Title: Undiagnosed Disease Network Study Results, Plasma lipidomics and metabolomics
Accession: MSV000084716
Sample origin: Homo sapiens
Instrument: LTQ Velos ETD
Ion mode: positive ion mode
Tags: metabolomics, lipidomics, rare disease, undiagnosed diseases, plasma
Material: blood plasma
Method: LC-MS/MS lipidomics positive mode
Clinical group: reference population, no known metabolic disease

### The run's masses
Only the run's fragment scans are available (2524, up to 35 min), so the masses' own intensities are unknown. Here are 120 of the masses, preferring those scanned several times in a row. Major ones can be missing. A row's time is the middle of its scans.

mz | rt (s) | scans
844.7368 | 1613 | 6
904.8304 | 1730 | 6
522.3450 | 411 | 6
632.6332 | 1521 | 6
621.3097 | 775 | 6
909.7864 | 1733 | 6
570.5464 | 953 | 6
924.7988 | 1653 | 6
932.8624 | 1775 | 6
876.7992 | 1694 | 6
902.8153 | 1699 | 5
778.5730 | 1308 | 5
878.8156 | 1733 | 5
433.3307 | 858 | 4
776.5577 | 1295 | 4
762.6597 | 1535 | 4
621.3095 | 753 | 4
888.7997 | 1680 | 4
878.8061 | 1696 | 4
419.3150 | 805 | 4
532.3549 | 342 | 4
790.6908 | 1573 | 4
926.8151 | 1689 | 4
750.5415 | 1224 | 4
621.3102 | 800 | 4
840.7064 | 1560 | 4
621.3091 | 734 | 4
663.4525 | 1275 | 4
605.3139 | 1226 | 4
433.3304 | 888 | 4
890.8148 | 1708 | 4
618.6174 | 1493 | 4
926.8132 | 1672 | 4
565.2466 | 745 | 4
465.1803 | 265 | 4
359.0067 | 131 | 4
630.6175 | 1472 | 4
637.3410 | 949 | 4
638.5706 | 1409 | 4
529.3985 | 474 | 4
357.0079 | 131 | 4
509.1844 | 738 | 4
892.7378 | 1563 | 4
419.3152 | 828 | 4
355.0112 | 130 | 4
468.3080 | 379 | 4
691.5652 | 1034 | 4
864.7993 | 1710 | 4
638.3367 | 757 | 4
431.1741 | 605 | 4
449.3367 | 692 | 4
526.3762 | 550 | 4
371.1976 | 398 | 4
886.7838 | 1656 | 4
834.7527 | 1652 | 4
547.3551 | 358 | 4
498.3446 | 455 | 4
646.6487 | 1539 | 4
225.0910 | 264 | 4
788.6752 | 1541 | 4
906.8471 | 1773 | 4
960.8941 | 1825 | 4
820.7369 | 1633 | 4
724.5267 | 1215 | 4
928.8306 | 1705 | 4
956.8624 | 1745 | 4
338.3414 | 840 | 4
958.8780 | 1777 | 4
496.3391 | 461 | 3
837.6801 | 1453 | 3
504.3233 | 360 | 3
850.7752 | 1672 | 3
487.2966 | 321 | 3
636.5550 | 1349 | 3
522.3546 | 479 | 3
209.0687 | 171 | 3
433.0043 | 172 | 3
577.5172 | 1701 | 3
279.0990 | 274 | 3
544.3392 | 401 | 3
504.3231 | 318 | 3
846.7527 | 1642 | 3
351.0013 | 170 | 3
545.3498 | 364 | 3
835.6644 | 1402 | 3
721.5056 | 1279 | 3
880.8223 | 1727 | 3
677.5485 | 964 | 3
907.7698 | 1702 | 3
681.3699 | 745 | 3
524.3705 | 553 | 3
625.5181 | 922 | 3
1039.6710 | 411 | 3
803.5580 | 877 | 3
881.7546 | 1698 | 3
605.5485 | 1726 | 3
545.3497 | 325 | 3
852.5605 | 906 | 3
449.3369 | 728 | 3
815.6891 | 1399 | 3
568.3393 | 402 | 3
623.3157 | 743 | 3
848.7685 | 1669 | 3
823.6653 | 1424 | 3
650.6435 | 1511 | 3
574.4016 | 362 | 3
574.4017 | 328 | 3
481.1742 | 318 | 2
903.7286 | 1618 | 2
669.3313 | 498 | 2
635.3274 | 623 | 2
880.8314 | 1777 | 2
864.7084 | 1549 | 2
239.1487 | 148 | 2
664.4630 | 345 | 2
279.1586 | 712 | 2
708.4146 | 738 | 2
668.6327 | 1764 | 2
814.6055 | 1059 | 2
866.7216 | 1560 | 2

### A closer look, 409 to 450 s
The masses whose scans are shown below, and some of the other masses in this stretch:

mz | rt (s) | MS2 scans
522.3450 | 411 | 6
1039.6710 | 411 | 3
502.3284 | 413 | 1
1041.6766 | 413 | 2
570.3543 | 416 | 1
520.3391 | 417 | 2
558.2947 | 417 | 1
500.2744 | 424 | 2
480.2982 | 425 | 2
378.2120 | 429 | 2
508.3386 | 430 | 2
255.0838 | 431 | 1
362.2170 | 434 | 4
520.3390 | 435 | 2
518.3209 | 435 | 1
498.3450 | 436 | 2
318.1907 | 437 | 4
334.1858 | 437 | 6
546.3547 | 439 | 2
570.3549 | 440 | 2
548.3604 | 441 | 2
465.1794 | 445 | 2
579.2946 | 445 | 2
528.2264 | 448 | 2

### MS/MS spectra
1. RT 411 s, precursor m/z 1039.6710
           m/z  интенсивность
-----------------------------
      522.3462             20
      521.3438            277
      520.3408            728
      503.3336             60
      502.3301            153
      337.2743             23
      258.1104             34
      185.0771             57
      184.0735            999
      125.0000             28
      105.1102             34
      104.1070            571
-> Tentative composition C52H101N2O14P2+. (p = 0.84).
Peak assignments: 184.0735 C5H15NO4P+; 104.1070 C5H14NO+

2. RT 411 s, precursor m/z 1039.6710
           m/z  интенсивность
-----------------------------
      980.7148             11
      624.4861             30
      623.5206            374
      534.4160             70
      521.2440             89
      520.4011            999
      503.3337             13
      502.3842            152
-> Tentative composition C52H101N2O14P2+. This scan alone may not settle the call. Some main peaks are unassigned, so the spectrum may be mixed.

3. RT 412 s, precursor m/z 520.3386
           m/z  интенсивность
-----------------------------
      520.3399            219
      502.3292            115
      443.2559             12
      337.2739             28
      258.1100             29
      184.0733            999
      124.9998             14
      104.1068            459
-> Fragments are those of a lysophosphatidylcholine. Mass fits LPC 18:2, C26H50NO7P, as [M+H]+. The chain is known only by its carbons and double bonds.
Peak assignments: 520.3399 precursor; 502.3292 C26H49NO6P+ (loss of H2O); 184.0733 C5H15NO4P+; 104.1068 C5H14NO+

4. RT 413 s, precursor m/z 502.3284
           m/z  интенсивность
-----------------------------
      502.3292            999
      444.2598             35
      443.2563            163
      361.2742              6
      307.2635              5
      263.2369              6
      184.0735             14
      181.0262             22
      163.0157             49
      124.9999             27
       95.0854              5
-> Tentative composition C26H49NO6P+. (p = 0.88).
Peak assignments: 502.3292 precursor; 443.2563 C23H40O6P+ (loss of C3H9N); 184.0735 C5H15NO4P+; 181.0262 C5H10O5P+; 163.0157 C5H8O4P+; 124.9999 C2H6O4P+

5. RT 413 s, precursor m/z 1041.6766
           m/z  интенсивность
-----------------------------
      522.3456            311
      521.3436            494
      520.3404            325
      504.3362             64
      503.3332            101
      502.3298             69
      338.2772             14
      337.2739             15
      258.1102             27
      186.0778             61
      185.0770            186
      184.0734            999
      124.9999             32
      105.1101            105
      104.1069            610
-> Tentative composition C52H101N2O14P2+. The selected precursor is its M+2 isotope peak. (p = 0.80)

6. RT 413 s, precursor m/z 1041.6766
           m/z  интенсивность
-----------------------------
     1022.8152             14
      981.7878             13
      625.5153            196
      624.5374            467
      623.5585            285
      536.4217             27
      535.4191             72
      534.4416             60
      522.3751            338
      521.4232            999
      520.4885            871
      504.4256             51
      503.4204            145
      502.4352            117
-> Tentative composition C52H101N2O14P2+. The selected precursor is its M+2 isotope peak.

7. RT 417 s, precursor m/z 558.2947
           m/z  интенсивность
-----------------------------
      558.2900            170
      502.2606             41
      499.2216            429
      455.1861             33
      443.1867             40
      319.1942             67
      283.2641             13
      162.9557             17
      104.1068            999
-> Elutes with scan 3, and together they fit one molecule, C26H50NO7P, as [M+H]+ there and [M+K]+ here. Probably LPC 18:2, C26H50NO7P, as [M+K]+. Another ion of the same compound would help confirm this. (p = 0.80).
Peak assignments: 558.2900 precursor; 499.2216 C23H41KO7P+ (loss of C3H9N); 104.1068 C5H14NO+

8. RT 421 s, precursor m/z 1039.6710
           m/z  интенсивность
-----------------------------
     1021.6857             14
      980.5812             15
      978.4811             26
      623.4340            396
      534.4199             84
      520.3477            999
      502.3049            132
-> Tentative composition C52H101N2O14P2+. This scan alone may not settle the call. Some main peaks are unassigned, so the spectrum may be mixed.

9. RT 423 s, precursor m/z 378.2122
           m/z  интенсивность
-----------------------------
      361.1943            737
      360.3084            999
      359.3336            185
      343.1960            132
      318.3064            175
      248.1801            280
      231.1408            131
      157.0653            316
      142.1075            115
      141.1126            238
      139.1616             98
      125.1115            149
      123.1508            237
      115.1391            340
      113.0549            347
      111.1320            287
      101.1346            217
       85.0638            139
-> Tentative composition C17H32NO8+. This scan alone may not settle the call.

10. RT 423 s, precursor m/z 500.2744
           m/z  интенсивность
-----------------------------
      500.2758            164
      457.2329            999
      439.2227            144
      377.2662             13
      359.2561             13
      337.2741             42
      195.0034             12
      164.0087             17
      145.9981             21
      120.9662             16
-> Tentatively the lipid LPE 18:2 (C23H44NO7P, [M+Na]+). (p = 0.52).
Peak assignments: 500.2758 precursor; 457.2329 C21H39NaO7P+ (loss of C2H5N); 439.2227 C21H37NaO6P+ (loss of C2H7NO); 337.2741 C21H37O3+

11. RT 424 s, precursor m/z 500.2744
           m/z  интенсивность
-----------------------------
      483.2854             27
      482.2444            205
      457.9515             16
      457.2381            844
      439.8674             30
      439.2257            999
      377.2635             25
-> Composition C23H44NNaO7P+; not identified further. Another ion of the same compound would help confirm this.

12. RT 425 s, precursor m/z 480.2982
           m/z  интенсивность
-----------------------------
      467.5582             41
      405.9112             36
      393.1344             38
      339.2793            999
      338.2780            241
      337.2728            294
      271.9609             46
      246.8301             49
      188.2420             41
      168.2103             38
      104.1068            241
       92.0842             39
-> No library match. Formula: undetermined. Neutral losses: C2H8NO4P to 339.2793. Fragments with one fitting formula: 104.1068 C5H14NO+. Commonly read as 104.1068 (choline), though other structures fit.

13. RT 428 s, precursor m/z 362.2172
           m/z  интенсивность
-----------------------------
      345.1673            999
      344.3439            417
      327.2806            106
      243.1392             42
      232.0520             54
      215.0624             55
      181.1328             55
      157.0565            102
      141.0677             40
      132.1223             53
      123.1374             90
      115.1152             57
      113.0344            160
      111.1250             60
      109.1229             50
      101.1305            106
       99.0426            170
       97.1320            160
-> Composition C17H32NO7+; not identified further. This scan alone may not settle the call.

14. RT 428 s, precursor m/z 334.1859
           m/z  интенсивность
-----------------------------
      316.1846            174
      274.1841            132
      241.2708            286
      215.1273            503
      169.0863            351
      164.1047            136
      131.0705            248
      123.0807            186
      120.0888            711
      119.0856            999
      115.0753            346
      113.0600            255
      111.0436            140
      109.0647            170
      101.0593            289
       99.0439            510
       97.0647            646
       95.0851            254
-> C15H28NO7+; most likely C15H24O7 as [M+NH4]+. No structure assigned. This scan alone may not settle the call. (p = 0.71).
Peak assignments: 215.1273 C11H19O4+; 169.0863 C9H13O3+; 131.0705 C6H11O3+; 123.0807 C8H11O+; 119.0856 C9H11+; 115.0753 C6H11O2+; 113.0600 C6H9O2+; 111.0436 C6H7O2+; 109.0647 C7H9O+; 101.0593 C5H9O2+; 99.0439 C5H7O2+; 97.0647 C6H9O+; 95.0851 C7H11+

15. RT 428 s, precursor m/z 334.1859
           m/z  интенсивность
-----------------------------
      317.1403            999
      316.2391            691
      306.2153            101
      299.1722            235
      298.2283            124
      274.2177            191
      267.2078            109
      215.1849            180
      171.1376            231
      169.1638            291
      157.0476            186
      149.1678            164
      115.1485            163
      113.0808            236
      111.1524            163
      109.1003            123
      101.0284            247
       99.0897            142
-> Composition C15H28NO7+; not identified further. This scan alone may not settle the call.

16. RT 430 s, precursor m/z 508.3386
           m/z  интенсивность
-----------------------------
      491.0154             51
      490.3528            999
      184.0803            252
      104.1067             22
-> Tentative composition C25H51NO7P+. This scan alone may not settle the call. Some main peaks are unassigned, so the spectrum may be mixed.

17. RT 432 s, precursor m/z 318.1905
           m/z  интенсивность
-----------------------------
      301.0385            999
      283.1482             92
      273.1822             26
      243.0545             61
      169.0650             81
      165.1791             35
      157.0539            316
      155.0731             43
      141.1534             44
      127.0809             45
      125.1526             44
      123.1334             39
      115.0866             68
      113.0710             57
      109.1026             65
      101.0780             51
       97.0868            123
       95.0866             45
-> Composition C15H28NO6+; not identified further. This scan alone may not settle the call. Some main peaks are unassigned, so the spectrum may be mixed.

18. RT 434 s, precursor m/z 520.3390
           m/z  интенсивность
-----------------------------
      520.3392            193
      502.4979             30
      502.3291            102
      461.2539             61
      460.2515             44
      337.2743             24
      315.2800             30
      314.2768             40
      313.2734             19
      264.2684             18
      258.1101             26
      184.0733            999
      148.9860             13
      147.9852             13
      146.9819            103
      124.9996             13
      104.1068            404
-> Tentatively the lipid LPC 18:2 (C26H50NO7P, [M+H]+). (p = 0.53).
Peak assignments: 520.3392 precursor; 502.3291 C26H49NO6P+ (loss of H2O); 184.0733 C5H15NO4P+; 104.1068 C5H14NO+

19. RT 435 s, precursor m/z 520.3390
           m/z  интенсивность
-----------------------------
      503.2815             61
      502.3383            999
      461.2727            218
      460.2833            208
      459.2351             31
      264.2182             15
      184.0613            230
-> Tentative composition C26H51NO7P+. This scan alone may not settle the call. Some main peaks are unassigned, so the spectrum may be mixed.

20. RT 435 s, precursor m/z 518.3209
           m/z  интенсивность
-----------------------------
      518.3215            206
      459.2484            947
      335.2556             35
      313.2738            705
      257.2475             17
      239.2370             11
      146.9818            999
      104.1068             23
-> Tentatively the lipid LPC 16:0 (C24H50NO7P, [M+Na]+). (p = 0.64).
Peak assignments: 518.3215 precursor; 459.2484 C21H41NaO7P+ (loss of C3H9N); 313.2738 C19H37O3+; 146.9818 C2H5NaO4P+

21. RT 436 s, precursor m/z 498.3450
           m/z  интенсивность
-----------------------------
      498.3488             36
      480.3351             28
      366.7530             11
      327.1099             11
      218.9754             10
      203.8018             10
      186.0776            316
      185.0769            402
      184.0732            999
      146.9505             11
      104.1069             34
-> Tentative composition C24H51NO7P+. The selected precursor is its M+2 isotope peak. (p = 0.89)

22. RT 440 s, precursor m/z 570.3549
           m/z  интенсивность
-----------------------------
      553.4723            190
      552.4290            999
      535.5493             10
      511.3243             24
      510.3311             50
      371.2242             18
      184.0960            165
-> Composition C30H53NO7P+; not identified further. This scan alone may not settle the call. Some main peaks are unassigned, so the spectrum may be mixed.

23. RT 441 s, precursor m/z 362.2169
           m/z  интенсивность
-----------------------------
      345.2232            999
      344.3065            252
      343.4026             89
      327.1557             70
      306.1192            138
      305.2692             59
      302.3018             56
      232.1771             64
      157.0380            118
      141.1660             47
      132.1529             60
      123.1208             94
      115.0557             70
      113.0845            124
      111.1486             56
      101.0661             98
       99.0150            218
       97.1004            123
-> Composition C17H32NO7+; not identified further. This scan alone may not settle the call.

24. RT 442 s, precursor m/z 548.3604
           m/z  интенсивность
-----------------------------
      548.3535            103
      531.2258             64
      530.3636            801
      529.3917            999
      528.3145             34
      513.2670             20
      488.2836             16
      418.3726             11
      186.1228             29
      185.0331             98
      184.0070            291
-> Tentative composition C28H53NO7P+. The selected precursor is its M+2 isotope peak.

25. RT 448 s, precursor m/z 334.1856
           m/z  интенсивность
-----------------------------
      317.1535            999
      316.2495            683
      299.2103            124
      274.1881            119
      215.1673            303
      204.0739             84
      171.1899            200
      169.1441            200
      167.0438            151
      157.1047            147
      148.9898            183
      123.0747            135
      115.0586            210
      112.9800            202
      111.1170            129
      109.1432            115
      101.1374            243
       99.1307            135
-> Composition C15H28NO7+; not identified further. This scan alone may not settle the call.

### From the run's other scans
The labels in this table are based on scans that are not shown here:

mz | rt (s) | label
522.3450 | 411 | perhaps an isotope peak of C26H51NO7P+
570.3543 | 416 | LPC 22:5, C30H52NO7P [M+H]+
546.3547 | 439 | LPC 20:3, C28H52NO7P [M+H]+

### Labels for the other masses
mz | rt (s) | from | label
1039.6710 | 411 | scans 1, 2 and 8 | tentatively C52H101N2O14P2+
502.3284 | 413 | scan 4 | tentatively C26H49NO6P+
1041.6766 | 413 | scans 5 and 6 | perhaps an isotope peak of C52H101N2O14P2+
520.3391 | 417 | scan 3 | LPC 18:2, C26H50NO7P [M+H]+
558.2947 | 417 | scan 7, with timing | probably [M+K]+ of the molecule that gives 520.3391 (LPC 18:2)
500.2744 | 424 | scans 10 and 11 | tentatively LPE 18:2, C23H44NO7P [M+Na]+
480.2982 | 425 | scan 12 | unknown
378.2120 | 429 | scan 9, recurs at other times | tentatively C17H32NO8+ (perhaps background, or a peak's tail)
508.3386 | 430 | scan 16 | tentatively C25H51NO7P+ (the spectrum may be mixed)
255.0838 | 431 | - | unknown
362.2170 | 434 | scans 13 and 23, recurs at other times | probably C17H32NO7+ (perhaps background, or a peak's tail)
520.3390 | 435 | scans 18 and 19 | tentatively LPC 18:2, C26H50NO7P [M+H]+
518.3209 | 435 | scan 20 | tentatively LPC 16:0, C24H50NO7P [M+Na]+
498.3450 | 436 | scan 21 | perhaps an isotope peak of C24H51NO7P+
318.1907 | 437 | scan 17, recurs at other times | probably C15H28NO6+ (the spectrum may be mixed) (perhaps background, or a peak's tail)
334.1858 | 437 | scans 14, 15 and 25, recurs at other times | probably C15H24O7 [M+NH4]+ (perhaps background, or a peak's tail)
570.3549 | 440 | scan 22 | probably C30H53NO7P+ (the spectrum may be mixed)
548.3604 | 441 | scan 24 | perhaps an isotope peak of C28H53NO7P+
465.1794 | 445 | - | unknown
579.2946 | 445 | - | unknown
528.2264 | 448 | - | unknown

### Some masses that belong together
- At 417 s, 2 masses probably come from one molecule, LPC 18:2 (C26H50NO7P): 520.3391 [M+H]+ and 558.2947 [M+K]+.